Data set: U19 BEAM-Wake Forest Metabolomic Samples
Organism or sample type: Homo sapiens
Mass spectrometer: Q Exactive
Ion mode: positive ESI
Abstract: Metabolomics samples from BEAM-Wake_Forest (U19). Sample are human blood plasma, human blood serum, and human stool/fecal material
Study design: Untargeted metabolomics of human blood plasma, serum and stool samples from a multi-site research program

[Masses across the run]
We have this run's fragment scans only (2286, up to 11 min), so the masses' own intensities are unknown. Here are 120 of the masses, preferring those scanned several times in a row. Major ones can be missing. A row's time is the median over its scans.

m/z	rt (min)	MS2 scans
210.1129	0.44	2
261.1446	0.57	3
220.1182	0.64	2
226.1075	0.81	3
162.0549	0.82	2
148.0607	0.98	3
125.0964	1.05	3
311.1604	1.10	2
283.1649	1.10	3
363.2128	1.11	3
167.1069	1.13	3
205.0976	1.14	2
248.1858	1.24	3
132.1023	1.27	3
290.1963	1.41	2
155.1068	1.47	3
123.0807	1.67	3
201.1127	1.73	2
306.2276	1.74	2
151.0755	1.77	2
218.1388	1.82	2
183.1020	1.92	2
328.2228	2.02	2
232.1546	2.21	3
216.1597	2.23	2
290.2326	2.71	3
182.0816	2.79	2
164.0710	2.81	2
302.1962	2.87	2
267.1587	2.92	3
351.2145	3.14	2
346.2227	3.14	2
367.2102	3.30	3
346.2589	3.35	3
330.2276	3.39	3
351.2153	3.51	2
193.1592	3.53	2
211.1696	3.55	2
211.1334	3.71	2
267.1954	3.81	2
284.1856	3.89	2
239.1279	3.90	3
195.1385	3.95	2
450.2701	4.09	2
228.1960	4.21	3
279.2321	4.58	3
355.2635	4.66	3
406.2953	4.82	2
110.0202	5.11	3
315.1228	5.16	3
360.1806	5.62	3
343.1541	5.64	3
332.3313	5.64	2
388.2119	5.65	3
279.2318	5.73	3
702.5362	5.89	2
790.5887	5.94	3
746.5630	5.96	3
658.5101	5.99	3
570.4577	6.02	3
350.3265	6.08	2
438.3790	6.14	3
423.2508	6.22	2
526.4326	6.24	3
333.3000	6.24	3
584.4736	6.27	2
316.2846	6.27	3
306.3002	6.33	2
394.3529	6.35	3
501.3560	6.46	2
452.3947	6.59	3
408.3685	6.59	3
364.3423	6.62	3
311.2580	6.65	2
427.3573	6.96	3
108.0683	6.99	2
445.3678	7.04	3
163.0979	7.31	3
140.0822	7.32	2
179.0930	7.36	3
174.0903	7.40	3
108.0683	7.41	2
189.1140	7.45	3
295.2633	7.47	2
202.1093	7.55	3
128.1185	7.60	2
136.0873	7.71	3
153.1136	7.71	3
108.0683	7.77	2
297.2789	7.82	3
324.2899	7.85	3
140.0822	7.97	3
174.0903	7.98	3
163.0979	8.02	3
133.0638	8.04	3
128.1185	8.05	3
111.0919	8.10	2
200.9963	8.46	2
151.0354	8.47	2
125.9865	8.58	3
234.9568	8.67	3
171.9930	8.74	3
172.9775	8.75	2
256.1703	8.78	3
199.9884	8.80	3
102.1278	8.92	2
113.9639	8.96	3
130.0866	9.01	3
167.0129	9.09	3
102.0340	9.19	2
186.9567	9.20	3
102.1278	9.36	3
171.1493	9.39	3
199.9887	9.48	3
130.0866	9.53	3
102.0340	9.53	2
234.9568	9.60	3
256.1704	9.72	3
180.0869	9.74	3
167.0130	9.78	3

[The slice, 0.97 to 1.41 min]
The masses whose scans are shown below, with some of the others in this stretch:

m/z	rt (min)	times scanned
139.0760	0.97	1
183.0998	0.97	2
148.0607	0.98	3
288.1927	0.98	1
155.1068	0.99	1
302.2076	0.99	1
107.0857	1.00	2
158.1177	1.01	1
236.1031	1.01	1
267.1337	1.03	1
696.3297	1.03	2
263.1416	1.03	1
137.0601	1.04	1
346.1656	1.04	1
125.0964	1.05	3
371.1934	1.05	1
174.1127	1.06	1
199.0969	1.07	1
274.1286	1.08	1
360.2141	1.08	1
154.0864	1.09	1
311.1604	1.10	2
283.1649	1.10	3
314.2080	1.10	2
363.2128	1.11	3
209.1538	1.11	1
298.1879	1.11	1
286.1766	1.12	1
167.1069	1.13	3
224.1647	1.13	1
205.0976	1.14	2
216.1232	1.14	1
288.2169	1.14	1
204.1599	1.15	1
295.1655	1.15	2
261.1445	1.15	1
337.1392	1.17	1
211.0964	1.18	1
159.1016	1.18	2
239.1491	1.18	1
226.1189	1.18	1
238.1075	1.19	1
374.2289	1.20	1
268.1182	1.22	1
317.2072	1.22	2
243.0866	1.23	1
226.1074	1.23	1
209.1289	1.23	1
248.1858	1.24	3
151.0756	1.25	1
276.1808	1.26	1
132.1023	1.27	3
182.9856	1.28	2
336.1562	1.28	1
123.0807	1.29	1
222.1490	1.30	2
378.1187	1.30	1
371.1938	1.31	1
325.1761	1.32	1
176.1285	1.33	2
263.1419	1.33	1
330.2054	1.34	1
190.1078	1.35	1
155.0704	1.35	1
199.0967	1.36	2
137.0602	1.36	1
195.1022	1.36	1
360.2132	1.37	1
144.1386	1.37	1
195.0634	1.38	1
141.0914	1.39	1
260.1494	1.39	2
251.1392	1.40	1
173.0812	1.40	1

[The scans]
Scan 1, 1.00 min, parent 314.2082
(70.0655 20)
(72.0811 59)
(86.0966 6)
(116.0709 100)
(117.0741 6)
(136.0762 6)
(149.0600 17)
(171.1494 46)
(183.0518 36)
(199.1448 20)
Tentatively Val-Val-Pro, CC(C)C(N)C(=O)NC(C(=O)N1CCCC1C(=O)O)C(C)C or a related isomer (C15H27N3O4, [M+H]+). Estimated probability 0.59. Likely class: Carboxylic acids and derivatives.
Peaks:
- 199.1448 C10H19N2O2+
- 171.1494 C9H19N2O+
- 149.0600 C9H9O2+
- 136.0762 C8H10NO+
- 116.0709 C5H10NO2+
- 86.0966 C5H12N+
- 72.0811 C4H10N+
- 70.0655 C4H8N+

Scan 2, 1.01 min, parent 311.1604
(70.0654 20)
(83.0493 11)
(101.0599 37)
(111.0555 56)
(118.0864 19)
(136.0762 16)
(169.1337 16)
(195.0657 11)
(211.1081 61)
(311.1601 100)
Best ion formula, uncertain: C15H23N2O5+. This spectrum alone may not be enough to confirm it. Estimated probability 0.69.
Peaks:
- 311.1601 C15H23N2O5+ precursor
- 211.1081 C10H15N2O3+
- 195.0657 C10H11O4+
- 169.1337 C9H17N2O+
- 136.0762 C8H10NO+
- 118.0864 C5H12NO2+
- 111.0555 C5H7N2O+
- 101.0599 C5H9O2+
- 83.0493 C5H7O+
- 70.0654 C4H8N+

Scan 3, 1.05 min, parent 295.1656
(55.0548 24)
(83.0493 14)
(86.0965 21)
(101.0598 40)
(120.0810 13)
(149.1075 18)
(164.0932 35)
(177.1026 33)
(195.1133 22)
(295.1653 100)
Ion C15H23N2O4+, likely [M+H]+ of C15H22N2O4; structure open. Estimated probability 0.89. Likely class: Carboxylic acids and derivatives. This scan alone may not settle the call.
Peaks:
- 295.1653 C15H23N2O4+ precursor
- 195.1133 C10H15N2O2+
- 177.1026 C10H13N2O+
- 149.1075 C9H13N2+
- 120.0810 C8H10N+
- 101.0598 C5H9O2+
- 86.0965 C5H12N+
- 83.0493 C5H7O+
- 55.0548 C4H7+
Candidates for C15H22N2O4 [M+H]+, with the chance of each:
- H-Leu-Tyr-OH, CC(C)CC(N)C(=O)NC(Cc1ccc(O)cc1)C(=O)O (0.15)
- Ile-Tyr, CCC(C)C(N)C(=O)NC(Cc1ccc(O)cc1)C(=O)O (0.09)
- not listed (0.76)

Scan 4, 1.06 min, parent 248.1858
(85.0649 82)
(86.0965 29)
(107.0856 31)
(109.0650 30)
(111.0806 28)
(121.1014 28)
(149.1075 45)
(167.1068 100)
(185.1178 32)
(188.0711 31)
Best ion formula, uncertain: C12H26NO4+. Estimated probability 0.59.
Peaks:
- 185.1178 C10H17O3+
- 167.1068 C10H15O2+
- 111.0806 C7H11O+
- 109.0650 C7H9O+
- 107.0856 C8H11+
- 86.0965 C5H12N+
- 85.0649 C5H9O+
Candidates for C12H22O4 [M+NH4]+, with the chance of each:
- 10-ethoxy-10-oxodecanoic acid, CCOC(=O)CCCCCCCCC(=O)O (0.13)
- not listed (0.87)

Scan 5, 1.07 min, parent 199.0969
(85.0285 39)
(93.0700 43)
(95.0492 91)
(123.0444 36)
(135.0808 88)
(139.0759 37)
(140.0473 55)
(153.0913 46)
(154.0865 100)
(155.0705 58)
Losses from the precursor: CH2O2 to 153.0913, C2H4O2 to 139.0759, CH2O2 + H2O to 135.0808. By mass alone: 155.0705 C8H11O3+, 154.0865 C8H12NO2+, 153.0913 C9H13O2+, 139.0759 C8H11O2+, 135.0808 C9H11O+, 123.0444 C7H7O2+, 95.0492 C6H7O+, 93.0700 C7H9+, 85.0285 C4H5O2+.

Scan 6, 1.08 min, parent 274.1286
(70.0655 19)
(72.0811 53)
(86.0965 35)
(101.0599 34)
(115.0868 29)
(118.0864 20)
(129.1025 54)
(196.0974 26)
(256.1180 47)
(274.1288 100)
Best ion formula, uncertain: C12H20NO6+. Estimated probability 0.81.
Peaks:
- 274.1288 C12H20NO6+ precursor
- 256.1180 C12H18NO5+
- 196.0974 C10H14NO3+
- 118.0864 C5H12NO2+
- 101.0599 C5H9O2+
- 86.0965 C5H12N+
- 72.0811 C4H10N+
- 70.0655 C4H8N+

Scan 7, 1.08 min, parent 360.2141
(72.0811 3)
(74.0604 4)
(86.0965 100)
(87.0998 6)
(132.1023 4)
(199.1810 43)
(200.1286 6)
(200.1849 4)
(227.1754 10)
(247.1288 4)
Tentatively Leu-Asp-Ile, CCC(C)C(NC(=O)C(CC(=O)O)NC(=O)C(N)CC(C)C)C(=O)O or a related isomer (C16H29N3O6, [M+H]+). Estimated probability 0.51.
Peaks:
- 247.1288 C10H19N2O5+
- 227.1754 C12H23N2O2+
- 200.1286 C10H18NO3+
- 199.1810 C11H23N2O+
- 86.0965 C5H12N+

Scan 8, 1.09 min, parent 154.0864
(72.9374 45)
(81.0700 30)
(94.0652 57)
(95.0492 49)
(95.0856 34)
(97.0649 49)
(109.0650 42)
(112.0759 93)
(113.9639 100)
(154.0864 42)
The ion is C8H12NO2+. Estimated probability 0.98.
Peaks:
- 154.0864 C8H12NO2+ precursor
- 112.0759 C6H10NO+
- 109.0650 C7H9O+
- 97.0649 C6H9O+
- 95.0856 C7H11+
- 95.0492 C6H7O+
- 94.0652 C6H8N+
- 81.0700 C6H9+

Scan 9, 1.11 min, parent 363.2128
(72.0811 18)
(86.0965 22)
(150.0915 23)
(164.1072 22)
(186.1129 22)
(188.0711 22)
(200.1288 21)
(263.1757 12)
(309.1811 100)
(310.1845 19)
Ion C16H31N2O7+, likely [M+H]+ of C16H30N2O7; structure open. Estimated probability 0.94.
Peaks:
- 309.1811 C16H25N2O4+
- 263.1757 C15H23N2O2+
- 200.1288 C10H18NO3+
- 188.0711 C11H10NO2+
- 186.1129 C9H16NO3+
- 164.1072 C10H14NO+
- 150.0915 C9H12NO+
- 86.0965 C5H12N+
- 72.0811 C4H10N+

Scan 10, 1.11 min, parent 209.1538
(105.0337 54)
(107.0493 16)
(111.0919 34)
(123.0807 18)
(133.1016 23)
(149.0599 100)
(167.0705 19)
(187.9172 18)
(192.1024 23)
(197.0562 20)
By mass alone: 133.1016 C10H13+, 123.0807 C8H11O+, 107.0493 C7H7O+.

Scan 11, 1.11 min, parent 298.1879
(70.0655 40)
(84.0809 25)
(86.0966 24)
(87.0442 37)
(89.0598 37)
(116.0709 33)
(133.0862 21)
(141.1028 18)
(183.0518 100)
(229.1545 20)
By mass alone: 141.1028 C7H13N2O+, 133.0862 C6H13O3+, 89.0598 C4H9O2+, 87.0442 C4H7O2+, 86.0966 C5H12N+, 84.0809 C5H10N+, 70.0655 C4H8N+. Often a marker: 133.0862 (polyethylene glycol unit), 89.0598 (polyethylene glycol unit), 86.0966 (leucine or isoleucine immonium); isomers are possible.

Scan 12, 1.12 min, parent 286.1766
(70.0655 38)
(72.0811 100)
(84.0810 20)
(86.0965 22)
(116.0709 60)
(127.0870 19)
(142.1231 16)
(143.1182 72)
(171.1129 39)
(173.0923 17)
Ion C13H24N3O4+, likely [M+H]+ of C13H23N3O4; structure open. Estimated probability 0.82. Likely class: Carboxylic acids and derivatives.
Peaks:
- 173.0923 C7H13N2O3+
- 171.1129 C8H15N2O2+
- 143.1182 C7H15N2O+
- 142.1231 C8H16NO+
- 127.0870 C6H11N2O+
- 116.0709 C5H10NO2+
- 86.0965 C5H12N+
- 84.0810 C5H10N+
- 72.0811 C4H10N+
- 70.0655 C4H8N+
Candidates for C13H23N3O4 [M+H]+, with the chance of each:
- Val-Ala-Pro, CC(NC(=O)C(N)C(C)C)C(=O)N1CCCC1C(=O)O (0.13)
- CC(C)CC(N)C(=O)NCC(=O)N1CCCC1C(=O)O (0.13)
- Gly-Leu-Pro, CC(C)CC(NC(=O)CN)C(=O)N1CCCC1C(=O)O (0.10)
- Ala-Val-Pro, CC(N)C(=O)NC(C(=O)N1CCCC1C(=O)O)C(C)C (0.10)
- not listed (0.54)

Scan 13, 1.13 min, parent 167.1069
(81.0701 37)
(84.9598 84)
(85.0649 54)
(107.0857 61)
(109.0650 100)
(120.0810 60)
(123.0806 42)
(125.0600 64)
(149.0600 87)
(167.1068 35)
Losses from the precursor: C3H6 to 125.0600, C2H4O2 to 107.0857. By mass alone: 125.0600 C7H9O2+, 123.0806 C8H11O+, 120.0810 C8H10N+, 109.0650 C7H9O+, 107.0857 C8H11+, 85.0649 C5H9O+, 81.0701 C6H9+. Often a marker: 120.0810 (phenylalanine immonium); isomers are possible.

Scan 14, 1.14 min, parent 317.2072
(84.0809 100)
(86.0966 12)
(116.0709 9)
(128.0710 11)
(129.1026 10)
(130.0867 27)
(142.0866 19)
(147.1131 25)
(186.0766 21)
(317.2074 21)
Ion C15H29N2O5+, likely [M+H]+ of C15H28N2O5; structure open. Estimated probability 0.78. Likely class: Carboxylic acids and derivatives.
Peaks:
- 317.2074 C15H29N2O5+ precursor
- 186.0766 C8H12NO4+
- 147.1131 C6H15N2O2+
- 142.0866 C7H12NO2+
- 130.0867 C6H12NO2+
- 129.1026 C6H13N2O+
- 128.0710 C6H10NO2+
- 116.0709 C5H10NO2+
- 86.0966 C5H12N+
- 84.0809 C5H10N+
Candidates for C15H28N2O5 [M+H]+, with the chance of each:
- 9-[[(5S)-5-amino-5-carboxypentyl]amino]-9-oxononanoic acid, NC(CCCCNC(=O)CCCCCCCC(=O)O)C(=O)O (0.13)
- 9-[[(1S)-5-amino-1-carboxypentyl]amino]-9-oxononanoic acid, NCCCCC(NC(=O)CCCCCCCC(=O)O)C(=O)O (in silico) (0.04)
- not listed (0.83)

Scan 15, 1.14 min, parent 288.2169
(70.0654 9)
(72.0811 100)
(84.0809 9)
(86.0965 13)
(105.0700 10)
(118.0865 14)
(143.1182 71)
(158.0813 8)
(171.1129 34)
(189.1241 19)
Best ion formula, uncertain: C15H30NO4+. Estimated probability 0.77.
Peaks:
- 158.0813 C7H12NO3+
- 118.0865 C5H12NO2+
- 105.0700 C8H9+
- 86.0965 C5H12N+
- 84.0809 C5H10N+
- 72.0811 C4H10N+
- 70.0654 C4H8N+

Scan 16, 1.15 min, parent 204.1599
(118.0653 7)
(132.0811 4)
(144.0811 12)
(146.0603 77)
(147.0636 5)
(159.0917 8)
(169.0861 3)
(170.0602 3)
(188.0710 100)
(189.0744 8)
No confident match or formula.

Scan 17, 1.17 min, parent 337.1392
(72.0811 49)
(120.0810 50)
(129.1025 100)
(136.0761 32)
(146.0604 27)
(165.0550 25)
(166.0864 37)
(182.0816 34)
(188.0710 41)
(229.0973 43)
Ion C16H21N2O6+, likely [M+H]+ of C16H20N2O6; structure open. This scan alone may not settle the call. Estimated probability 0.87.
Peaks:
- 229.0973 C13H13N2O2+
- 188.0710 C11H10NO2+
- 182.0816 C9H12NO3+
- 166.0864 C9H12NO2+
- 165.0550 C9H9O3+
- 146.0604 C9H8NO+
- 136.0761 C8H10NO+
- 129.1025 C6H13N2O+
- 120.0810 C8H10N+
- 72.0811 C4H10N+

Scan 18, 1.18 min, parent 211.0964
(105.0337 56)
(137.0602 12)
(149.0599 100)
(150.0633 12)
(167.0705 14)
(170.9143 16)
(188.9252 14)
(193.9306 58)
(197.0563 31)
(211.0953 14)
Ion C11H15O4+, likely [M+H]+ of C11H14O4; structure open. Estimated probability 0.75.
Peaks:
- 211.0953 C11H15O4+ precursor
- 167.0705 C9H11O3+
- 149.0599 C9H9O2+
- 137.0602 C8H9O2+
- 105.0337 C7H5O+
Candidates for C11H14O4 [M+H]+, with the chance of each:
- 2-(2-Hydroxyethoxy)ethyl benzoate, O=C(OCCOCCO)c1ccccc1 (0.31)
- not listed (0.69)

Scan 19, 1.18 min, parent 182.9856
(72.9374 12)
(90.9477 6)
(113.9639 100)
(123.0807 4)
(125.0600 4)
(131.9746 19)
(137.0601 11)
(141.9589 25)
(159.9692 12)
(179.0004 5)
Reads as inorganic or metal-containing ion. Estimated probability 0.80.

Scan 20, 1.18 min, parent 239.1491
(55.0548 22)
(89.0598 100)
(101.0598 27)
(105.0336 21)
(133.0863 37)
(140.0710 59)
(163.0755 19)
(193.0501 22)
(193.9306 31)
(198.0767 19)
Ion C10H23O6+, likely [M+H]+ of C10H22O6; structure open. Some main peaks are unassigned, so the spectrum may be mixed.

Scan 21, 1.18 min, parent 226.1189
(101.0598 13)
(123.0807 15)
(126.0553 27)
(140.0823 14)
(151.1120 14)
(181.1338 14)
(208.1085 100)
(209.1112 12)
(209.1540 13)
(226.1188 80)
Ion C10H16N3O3+, likely [M+H]+ of C10H15N3O3; structure open. Estimated probability 0.91.
Peaks:
- 226.1188 C10H16N3O3+ precursor
- 208.1085 C10H14N3O2+
- 140.0823 C6H10N3O+
- 126.0553 C6H8NO2+
- 123.0807 C8H11O+
- 101.0598 C5H9O2+

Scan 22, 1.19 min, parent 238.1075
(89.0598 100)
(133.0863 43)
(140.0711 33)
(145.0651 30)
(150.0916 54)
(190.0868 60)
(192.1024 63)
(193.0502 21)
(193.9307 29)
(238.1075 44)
Ion C12H16NO4+, likely [M+H]+ of C12H15NO4; structure open. Estimated probability 0.90.
Peaks:
- 238.1075 C12H16NO4+ precursor
- 193.0502 C10H9O4+
- 192.1024 C11H14NO2+
- 190.0868 C11H12NO2+
- 150.0916 C9H12NO+
- 145.0651 C10H9O+
- 140.0711 C7H10NO2+
- 133.0863 C6H13O3+
- 89.0598 C4H9O2+

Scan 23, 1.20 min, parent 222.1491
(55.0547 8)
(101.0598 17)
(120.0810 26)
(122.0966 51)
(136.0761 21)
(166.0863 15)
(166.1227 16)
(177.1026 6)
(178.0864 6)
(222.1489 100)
The ion is C13H20NO2+. Estimated probability 0.99.
Peaks:
- 222.1489 C13H20NO2+ precursor
- 178.0864 C10H12NO2+
- 166.1227 C10H16NO+
- 166.0863 C9H12NO2+
- 136.0761 C8H10NO+
- 122.0966 C8H12N+
- 120.0810 C8H10N+
- 101.0598 C5H9O2+
- 55.0547 C4H7+

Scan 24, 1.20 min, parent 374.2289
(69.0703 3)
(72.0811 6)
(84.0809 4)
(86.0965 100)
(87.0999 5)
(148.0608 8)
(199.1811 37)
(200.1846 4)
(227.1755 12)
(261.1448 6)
Ion C17H32N3O6+, likely [M+H]+ of C17H31N3O6; structure open. Estimated probability 1.00.
Peaks:
- 261.1448 C11H21N2O5+
- 227.1755 C12H23N2O2+
- 199.1811 C11H23N2O+
- 148.0608 C5H10NO4+
- 86.0965 C5H12N+
- 72.0811 C4H10N+
Candidates for C17H31N3O6 [M+H]+, with the chance of each:
- Leu-Leu-Glu, CC(C)CC(N)C(=O)NC(CC(C)C)C(=O)NC(CCC(=O)O)C(=O)O (0.11)
- Ile-Leu-Glu, CCC(C)C(N)C(=O)NC(CC(C)C)C(=O)NC(CCC(=O)O)C(=O)O (0.06)
- Ile-Ile-Glu, CCC(C)C(N)C(=O)NC(C(=O)NC(CCC(=O)O)C(=O)O)C(C)CC (0.04)
- not listed (0.79)

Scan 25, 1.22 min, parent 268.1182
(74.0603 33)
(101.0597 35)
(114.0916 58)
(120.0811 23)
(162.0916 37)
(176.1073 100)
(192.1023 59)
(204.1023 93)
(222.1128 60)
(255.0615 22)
The ion is C13H18NO5+. Estimated probability 0.99.
Peaks:
- 222.1128 C12H16NO3+
- 204.1023 C12H14NO2+
- 192.1023 C11H14NO2+
- 176.1073 C11H14NO+
- 162.0916 C10H12NO+
- 120.0811 C8H10N+
- 114.0916 C6H12NO+
- 101.0597 C5H9O2+
- 74.0603 C3H8NO+

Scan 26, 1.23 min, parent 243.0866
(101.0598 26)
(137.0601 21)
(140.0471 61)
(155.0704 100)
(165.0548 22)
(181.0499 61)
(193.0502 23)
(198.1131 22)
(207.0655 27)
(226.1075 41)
Level 4: C11H14O6 | [M+H]+.
Peaks:
- 207.0655 C11H11O4+
- 193.0502 C10H9O4+
- 181.0499 C9H9O4+
- 165.0548 C9H9O3+
- 155.0704 C8H11O3+
- 140.0471 C7H8O3+•
- 137.0601 C8H9O2+
- 101.0598 C5H9O2+

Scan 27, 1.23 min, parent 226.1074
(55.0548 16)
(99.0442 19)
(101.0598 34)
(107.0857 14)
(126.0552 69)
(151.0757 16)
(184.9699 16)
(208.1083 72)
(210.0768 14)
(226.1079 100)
Ion C11H16NO4+, likely [M+H]+ of C11H15NO4; structure open. Estimated probability 0.83.
Peaks:
- 226.1079 C11H16NO4+ precursor
- 210.0768 C10H12NO4+
- 151.0757 C9H11O2+
- 126.0552 C6H8NO2+
- 107.0857 C8H11+
- 101.0598 C5H9O2+
- 99.0442 C5H7O2+
- 55.0548 C4H7+

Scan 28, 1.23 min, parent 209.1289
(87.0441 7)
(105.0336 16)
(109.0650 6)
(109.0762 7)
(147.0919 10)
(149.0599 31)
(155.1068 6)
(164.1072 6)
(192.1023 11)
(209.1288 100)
The ion is C11H17N2O2+. Estimated probability 0.98.
Peaks:
- 209.1288 C11H17N2O2+ precursor
- 192.1023 C11H14NO2+
- 164.1072 C10H14NO+
- 155.1068 C9H15O2+
- 149.0599 C9H9O2+
- 147.0919 C9H11N2+
- 109.0762 C6H9N2+
- 109.0650 C7H9O+
- 105.0336 C7H5O+
- 87.0441 C4H7O2+

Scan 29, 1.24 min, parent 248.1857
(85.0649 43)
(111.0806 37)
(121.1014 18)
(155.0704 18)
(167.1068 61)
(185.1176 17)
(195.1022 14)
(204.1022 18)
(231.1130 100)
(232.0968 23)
Ion C12H26NO4+, likely [M+NH4]+ of C12H22O4; structure open. Estimated probability 0.89.
Peaks:
- 185.1176 C10H17O3+
- 167.1068 C10H15O2+
- 111.0806 C7H11O+
- 85.0649 C5H9O+

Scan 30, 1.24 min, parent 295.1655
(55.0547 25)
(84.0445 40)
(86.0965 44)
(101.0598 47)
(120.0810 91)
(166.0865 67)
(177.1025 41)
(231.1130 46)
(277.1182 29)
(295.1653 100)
Ion C15H23N2O4+, likely [M+H]+ of C15H22N2O4; structure open. Estimated probability 0.92. Likely class: Carboxylic acids and derivatives. This scan alone may not settle the call.
Peaks:
- 295.1653 C15H23N2O4+ precursor
- 231.1130 C13H15N2O2+
- 177.1025 C10H13N2O+
- 166.0865 C9H12NO2+
- 120.0810 C8H10N+
- 101.0598 C5H9O2+
- 86.0965 C5H12N+
- 84.0445 C4H6NO+
- 55.0547 C4H7+
Candidates for C15H22N2O4 [M+H]+, with the chance of each:
- Ile-Tyr, CCC(C)C(N)C(=O)NC(Cc1ccc(O)cc1)C(=O)O (0.06)
- H-Leu-Tyr-OH, CC(C)CC(N)C(=O)NC(Cc1ccc(O)cc1)C(=O)O (0.04)
- not listed (0.90)

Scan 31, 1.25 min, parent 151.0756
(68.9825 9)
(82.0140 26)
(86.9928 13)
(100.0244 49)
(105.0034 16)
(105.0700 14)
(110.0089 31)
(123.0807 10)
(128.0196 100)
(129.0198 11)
The ion is C9H11O2+. Some main peaks are unassigned, so the spectrum may be mixed.

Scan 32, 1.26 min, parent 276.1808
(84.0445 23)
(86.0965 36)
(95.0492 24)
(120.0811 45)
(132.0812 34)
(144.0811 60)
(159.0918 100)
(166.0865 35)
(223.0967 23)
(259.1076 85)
The ion is C13H26NO5+. This scan alone may not settle the call.

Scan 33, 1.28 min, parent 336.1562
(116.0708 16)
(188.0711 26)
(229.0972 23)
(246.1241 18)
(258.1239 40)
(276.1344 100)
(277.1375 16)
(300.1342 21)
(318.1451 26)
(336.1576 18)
Ion C16H22N3O5+, likely [M+H]+ of C16H21N3O5; structure open. This scan alone may not settle the call. Estimated probability 0.77.
Peaks:
- 336.1576 C16H22N3O5+ precursor
- 318.1451 C16H20N3O4+
- 300.1342 C16H18N3O3+
- 276.1344 C14H18N3O3+
- 258.1239 C14H16N3O2+
- 246.1241 C13H16N3O2+
- 229.0972 C13H13N2O2+
- 188.0711 C11H10NO2+
- 116.0708 C5H10NO2+

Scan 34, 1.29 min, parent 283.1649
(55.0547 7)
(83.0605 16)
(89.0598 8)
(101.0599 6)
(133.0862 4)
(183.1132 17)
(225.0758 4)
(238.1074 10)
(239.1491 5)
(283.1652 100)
Best ion formula, uncertain: C14H23N2O4+. Another ion of the same compound would help confirm this. Estimated probability 0.81.
Peaks:
- 283.1652 C14H23N2O4+ precursor
- 238.1074 C12H16NO4+
- 183.1132 C9H15N2O2+
- 101.0599 C5H9O2+
- 83.0605 C4H7N2+
- 55.0547 C4H7+

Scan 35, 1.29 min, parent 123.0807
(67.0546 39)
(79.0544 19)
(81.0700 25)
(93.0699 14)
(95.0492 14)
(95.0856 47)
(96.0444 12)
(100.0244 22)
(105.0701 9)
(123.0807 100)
Ion C8H11O+, likely [M+H]+ of C8H10O; structure open. Estimated probability 0.83.
Peaks:
- 123.0807 C8H11O+ precursor
- 105.0701 C8H9+
- 95.0856 C7H11+
- 95.0492 C6H7O+
- 93.0699 C7H9+
- 81.0700 C6H9+
- 79.0544 C6H7+
- 67.0546 C5H7+

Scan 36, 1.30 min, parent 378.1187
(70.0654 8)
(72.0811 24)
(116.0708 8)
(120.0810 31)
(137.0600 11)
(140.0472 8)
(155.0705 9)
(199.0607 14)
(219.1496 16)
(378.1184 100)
By mass alone: 155.0705 C8H11O3+, 137.0600 C8H9O2+, 120.0810 C8H10N+, 116.0708 C5H10NO2+, 72.0811 C4H10N+, 70.0654 C4H8N+. Often a marker: 120.0810 (phenylalanine immonium), 70.0654 (proline immonium); isomers are possible.

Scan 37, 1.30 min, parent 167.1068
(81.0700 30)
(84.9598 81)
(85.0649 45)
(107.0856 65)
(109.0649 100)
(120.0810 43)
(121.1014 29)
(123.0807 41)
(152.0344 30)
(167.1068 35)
Losses from the precursor: C2H4O2 to 107.0856. By mass alone: 123.0807 C8H11O+, 120.0810 C8H10N+, 109.0649 C7H9O+, 107.0856 C8H11+, 85.0649 C5H9O+, 81.0700 C6H9+. Often a marker: 120.0810 (phenylalanine immonium); isomers are possible.

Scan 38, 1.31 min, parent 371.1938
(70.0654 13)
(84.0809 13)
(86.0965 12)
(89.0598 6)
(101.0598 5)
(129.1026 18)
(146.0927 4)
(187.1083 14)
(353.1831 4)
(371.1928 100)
Best ion formula, uncertain: C16H27N4O6+. This scan alone may not settle the call. Estimated probability 0.57.
Peaks:
- 371.1928 C16H27N4O6+ precursor
- 353.1831 C16H25N4O5+
- 187.1083 C8H15N2O3+
- 146.0927 C5H12N3O2+
- 129.1026 C6H13N2O+
- 101.0598 C5H9O2+
- 89.0598 C4H9O2+
- 86.0965 C5H12N+
- 84.0809 C5H10N+
- 70.0654 C4H8N+

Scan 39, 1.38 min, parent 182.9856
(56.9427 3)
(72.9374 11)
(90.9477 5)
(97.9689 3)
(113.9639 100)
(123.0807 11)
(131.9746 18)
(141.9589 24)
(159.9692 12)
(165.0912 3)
Reads as inorganic or metal-containing ion. Estimated probability 0.80.

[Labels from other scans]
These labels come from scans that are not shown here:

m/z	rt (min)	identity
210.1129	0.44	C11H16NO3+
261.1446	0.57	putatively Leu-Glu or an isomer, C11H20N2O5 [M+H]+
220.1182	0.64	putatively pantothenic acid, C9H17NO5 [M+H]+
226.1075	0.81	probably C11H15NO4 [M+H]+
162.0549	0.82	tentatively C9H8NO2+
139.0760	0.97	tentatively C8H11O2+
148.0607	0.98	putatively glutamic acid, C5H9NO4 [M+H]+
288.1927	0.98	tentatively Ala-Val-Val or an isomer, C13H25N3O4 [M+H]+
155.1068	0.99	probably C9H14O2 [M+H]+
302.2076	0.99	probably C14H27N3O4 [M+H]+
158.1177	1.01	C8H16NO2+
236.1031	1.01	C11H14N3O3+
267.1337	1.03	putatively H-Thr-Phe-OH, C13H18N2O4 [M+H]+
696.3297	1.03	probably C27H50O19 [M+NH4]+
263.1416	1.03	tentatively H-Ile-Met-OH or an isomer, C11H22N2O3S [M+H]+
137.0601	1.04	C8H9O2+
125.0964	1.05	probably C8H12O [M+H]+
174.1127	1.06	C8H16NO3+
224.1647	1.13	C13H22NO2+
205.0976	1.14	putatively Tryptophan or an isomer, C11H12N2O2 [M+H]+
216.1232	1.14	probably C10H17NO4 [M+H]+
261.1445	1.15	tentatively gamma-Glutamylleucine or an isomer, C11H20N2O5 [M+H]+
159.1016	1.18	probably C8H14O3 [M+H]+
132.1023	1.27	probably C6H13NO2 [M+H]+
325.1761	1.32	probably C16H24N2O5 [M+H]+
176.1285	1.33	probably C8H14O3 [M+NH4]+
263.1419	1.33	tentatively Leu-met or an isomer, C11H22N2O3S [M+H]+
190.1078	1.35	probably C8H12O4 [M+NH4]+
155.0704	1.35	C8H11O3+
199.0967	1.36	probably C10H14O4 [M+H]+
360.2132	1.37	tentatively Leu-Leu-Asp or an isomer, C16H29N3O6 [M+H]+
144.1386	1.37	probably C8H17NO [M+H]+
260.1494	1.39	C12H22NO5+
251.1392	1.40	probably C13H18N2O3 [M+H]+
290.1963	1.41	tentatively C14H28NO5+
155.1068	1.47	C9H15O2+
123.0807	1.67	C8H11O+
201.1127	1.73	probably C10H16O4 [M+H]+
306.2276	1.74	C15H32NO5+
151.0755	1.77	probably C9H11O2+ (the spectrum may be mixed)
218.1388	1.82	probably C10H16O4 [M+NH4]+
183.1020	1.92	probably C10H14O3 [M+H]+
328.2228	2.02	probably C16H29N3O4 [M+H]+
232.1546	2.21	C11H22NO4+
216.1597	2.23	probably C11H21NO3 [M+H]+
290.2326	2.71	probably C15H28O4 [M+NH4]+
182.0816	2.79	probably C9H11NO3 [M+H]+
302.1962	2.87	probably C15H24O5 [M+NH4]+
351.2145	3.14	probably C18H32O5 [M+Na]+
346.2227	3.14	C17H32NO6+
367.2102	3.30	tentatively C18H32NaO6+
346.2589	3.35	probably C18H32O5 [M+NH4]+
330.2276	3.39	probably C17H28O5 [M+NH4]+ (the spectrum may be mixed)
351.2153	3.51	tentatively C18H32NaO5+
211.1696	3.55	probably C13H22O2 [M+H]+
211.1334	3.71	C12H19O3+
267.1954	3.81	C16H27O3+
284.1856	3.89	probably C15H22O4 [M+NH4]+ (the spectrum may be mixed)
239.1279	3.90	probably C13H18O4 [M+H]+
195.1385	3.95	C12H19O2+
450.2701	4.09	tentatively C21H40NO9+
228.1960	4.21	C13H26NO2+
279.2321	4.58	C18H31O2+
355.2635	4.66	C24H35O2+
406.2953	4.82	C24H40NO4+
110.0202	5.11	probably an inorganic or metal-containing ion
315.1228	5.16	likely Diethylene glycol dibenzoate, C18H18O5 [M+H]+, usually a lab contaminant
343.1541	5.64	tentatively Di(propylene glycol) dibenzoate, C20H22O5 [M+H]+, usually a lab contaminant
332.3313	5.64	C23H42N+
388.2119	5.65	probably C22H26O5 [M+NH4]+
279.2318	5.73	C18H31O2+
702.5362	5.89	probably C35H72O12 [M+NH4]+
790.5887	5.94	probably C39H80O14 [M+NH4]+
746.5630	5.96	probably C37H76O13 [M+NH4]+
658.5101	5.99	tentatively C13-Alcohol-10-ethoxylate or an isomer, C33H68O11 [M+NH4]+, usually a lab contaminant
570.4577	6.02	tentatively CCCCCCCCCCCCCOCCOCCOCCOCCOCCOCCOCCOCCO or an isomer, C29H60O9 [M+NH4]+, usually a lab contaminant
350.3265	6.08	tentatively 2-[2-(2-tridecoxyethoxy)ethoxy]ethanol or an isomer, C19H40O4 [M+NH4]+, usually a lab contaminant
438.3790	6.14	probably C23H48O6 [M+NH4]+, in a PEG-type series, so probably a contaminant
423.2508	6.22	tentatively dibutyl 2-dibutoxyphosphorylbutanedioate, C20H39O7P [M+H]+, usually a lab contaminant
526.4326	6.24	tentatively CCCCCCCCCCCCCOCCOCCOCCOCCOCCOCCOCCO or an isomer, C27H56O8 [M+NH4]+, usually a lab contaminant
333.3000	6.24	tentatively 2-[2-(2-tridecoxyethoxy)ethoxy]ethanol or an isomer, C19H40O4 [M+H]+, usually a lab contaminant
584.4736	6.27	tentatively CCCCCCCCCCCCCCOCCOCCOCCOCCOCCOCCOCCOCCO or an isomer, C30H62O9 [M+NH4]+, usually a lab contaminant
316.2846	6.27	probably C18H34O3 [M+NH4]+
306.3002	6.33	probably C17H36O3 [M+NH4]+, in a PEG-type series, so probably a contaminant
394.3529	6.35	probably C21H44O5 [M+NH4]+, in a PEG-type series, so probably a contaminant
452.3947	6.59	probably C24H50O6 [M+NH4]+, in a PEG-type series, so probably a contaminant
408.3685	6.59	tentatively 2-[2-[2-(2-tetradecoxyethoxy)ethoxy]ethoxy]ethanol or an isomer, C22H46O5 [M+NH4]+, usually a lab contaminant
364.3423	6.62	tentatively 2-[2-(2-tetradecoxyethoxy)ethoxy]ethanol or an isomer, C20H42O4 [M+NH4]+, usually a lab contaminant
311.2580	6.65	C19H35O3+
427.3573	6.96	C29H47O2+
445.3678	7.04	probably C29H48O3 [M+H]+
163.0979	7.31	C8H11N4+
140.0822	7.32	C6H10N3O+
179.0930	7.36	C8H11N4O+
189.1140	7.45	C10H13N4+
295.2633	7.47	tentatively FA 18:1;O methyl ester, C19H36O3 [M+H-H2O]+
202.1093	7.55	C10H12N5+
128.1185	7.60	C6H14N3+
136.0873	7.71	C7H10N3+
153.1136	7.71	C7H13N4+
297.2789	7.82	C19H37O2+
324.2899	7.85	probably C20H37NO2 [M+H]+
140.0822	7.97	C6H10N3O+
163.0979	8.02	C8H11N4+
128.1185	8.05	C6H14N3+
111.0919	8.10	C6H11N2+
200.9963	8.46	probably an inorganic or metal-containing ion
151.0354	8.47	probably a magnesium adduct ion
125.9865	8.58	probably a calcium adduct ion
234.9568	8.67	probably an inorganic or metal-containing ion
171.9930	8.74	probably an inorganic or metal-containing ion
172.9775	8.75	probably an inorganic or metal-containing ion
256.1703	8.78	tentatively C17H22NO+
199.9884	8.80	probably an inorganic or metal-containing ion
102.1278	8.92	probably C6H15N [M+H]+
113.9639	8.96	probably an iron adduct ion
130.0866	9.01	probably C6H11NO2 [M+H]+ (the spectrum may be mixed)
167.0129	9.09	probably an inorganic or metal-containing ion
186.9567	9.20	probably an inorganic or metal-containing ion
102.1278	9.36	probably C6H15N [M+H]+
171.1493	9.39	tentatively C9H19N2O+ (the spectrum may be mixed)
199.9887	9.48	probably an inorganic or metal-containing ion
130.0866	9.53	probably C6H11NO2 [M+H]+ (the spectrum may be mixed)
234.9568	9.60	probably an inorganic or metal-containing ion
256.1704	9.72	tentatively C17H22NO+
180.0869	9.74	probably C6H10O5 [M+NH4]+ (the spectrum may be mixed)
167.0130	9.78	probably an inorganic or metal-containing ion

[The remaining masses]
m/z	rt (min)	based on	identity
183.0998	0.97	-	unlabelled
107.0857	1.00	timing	probably [M+H-H2O]+ of the molecule that gives 125.0964 (C8H12O)
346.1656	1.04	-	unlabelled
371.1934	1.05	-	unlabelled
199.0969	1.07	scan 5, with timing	probably [M+H-NH3]+ of the molecule that gives 216.1232 (C10H17NO4)
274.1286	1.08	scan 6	tentatively C12H20NO6+
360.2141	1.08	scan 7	tentatively Leu-Asp-Ile or an isomer, C16H29N3O6 [M+H]+
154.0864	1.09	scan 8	C8H12NO2+
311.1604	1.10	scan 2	tentatively C15H23N2O5+
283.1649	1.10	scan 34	tentatively C14H23N2O4+
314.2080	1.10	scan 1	tentatively Val-Val-Pro or an isomer, C15H27N3O4 [M+H]+
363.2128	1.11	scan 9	probably C16H30N2O7 [M+H]+
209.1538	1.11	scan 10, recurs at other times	unlabelled (perhaps background, or a peak's tail)
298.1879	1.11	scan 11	unlabelled
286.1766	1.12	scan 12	probably C13H23N3O4 [M+H]+
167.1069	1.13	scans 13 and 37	unlabelled
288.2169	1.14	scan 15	tentatively C15H30NO4+
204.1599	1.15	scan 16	unlabelled
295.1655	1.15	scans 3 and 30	probably C15H22N2O4 [M+H]+
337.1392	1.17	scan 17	probably C16H20N2O6 [M+H]+
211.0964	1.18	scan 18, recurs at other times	probably C11H14O4 [M+H]+ (perhaps background, or a peak's tail)
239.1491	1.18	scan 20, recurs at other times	probably C10H22O6 [M+H]+ (the spectrum may be mixed) (perhaps background, or a peak's tail)
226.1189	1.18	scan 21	probably C10H15N3O3 [M+H]+
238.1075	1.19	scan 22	probably C12H15NO4 [M+H]+
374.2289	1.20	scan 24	probably C17H31N3O6 [M+H]+
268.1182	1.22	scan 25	C13H18NO5+
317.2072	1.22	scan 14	probably C15H28N2O5 [M+H]+
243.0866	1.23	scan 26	probably C11H14O6 [M+H]+
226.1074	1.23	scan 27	probably C11H15NO4 [M+H]+
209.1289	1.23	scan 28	C11H17N2O2+
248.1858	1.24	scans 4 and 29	probably C12H22O4 [M+NH4]+
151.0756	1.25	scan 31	probably C9H11O2+ (the spectrum may be mixed)
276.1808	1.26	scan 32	probably C13H26NO5+
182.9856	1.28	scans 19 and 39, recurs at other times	probably an inorganic or metal-containing ion (perhaps background, or a peak's tail)
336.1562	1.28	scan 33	probably C16H21N3O5 [M+H]+
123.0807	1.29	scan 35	probably C8H10O [M+H]+
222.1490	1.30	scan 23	C13H20NO2+
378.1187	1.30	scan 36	unlabelled
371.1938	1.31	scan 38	tentatively C16H27N4O6+
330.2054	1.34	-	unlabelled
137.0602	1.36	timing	probably [M+H-2H2O]+ of the molecule that gives 190.1078 (C8H12O4)
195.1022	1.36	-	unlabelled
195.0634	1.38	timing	probably [M+Na]+ of the molecule that gives 190.1078 (C8H12O4)
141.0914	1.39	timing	probably [M+H-H2O]+ of the molecule that gives 176.1285 (C8H14O3)
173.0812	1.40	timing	probably [M+H]+ of the molecule that gives 190.1078 (C8H12O4)
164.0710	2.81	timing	probably [M+H-H2O]+ of the molecule that gives 182.0816 (C9H11NO3)
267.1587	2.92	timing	probably [M+H-H2O]+ of the molecule that gives 302.1962 (C15H24O5)
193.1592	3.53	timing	probably [M+H-H2O]+ of the molecule that gives 211.1696 (C13H22O2)
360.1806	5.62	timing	probably [M+NH4]+ of the molecule that gives 343.1541 (tentatively Di(propylene glycol) dibenzoate), usually a lab contaminant
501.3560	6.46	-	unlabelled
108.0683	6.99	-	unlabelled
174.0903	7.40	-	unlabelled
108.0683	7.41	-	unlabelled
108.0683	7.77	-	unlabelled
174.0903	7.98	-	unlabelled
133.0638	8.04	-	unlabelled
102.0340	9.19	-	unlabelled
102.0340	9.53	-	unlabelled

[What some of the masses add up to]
- At 1.05 min, 2 masses probably come from one molecule, C8H12O: 125.0964 [M+H]+ and 107.0857 [M+H-H2O]+.
- At 1.14 min, 2 masses probably come from one molecule, C10H17NO4: 216.1232 [M+H]+ and 199.0969 [M+H-NH3]+.
- At 1.33 min, 2 masses probably come from one molecule, C8H14O3: 176.1285 [M+NH4]+ and 141.0914 [M+H-H2O]+.
- At 1.35 min, 4 masses probably come from one molecule, C8H12O4: 190.1078 [M+NH4]+, 173.0812 [M+H]+, 195.0634 [M+Na]+ and 137.0602 [M+H-2H2O]+.
- At 2.79 min, 2 masses probably come from one molecule, C9H11NO3: 182.0816 [M+H]+ and 164.0710 [M+H-H2O]+.
- At 2.87 min, 2 masses probably come from one molecule, C15H24O5: 302.1962 [M+NH4]+ and 267.1587 [M+H-H2O]+.
- At 3.55 min, 2 masses probably come from one molecule, C13H22O2: 211.1696 [M+H]+ and 193.1592 [M+H-H2O]+.
- At 5.64 min, 2 masses probably come from one molecule, tentatively Di(propylene glycol) dibenzoate (C20H22O5), usually a lab contaminant: 343.1541 [M+H]+ and 360.1806 [M+NH4]+.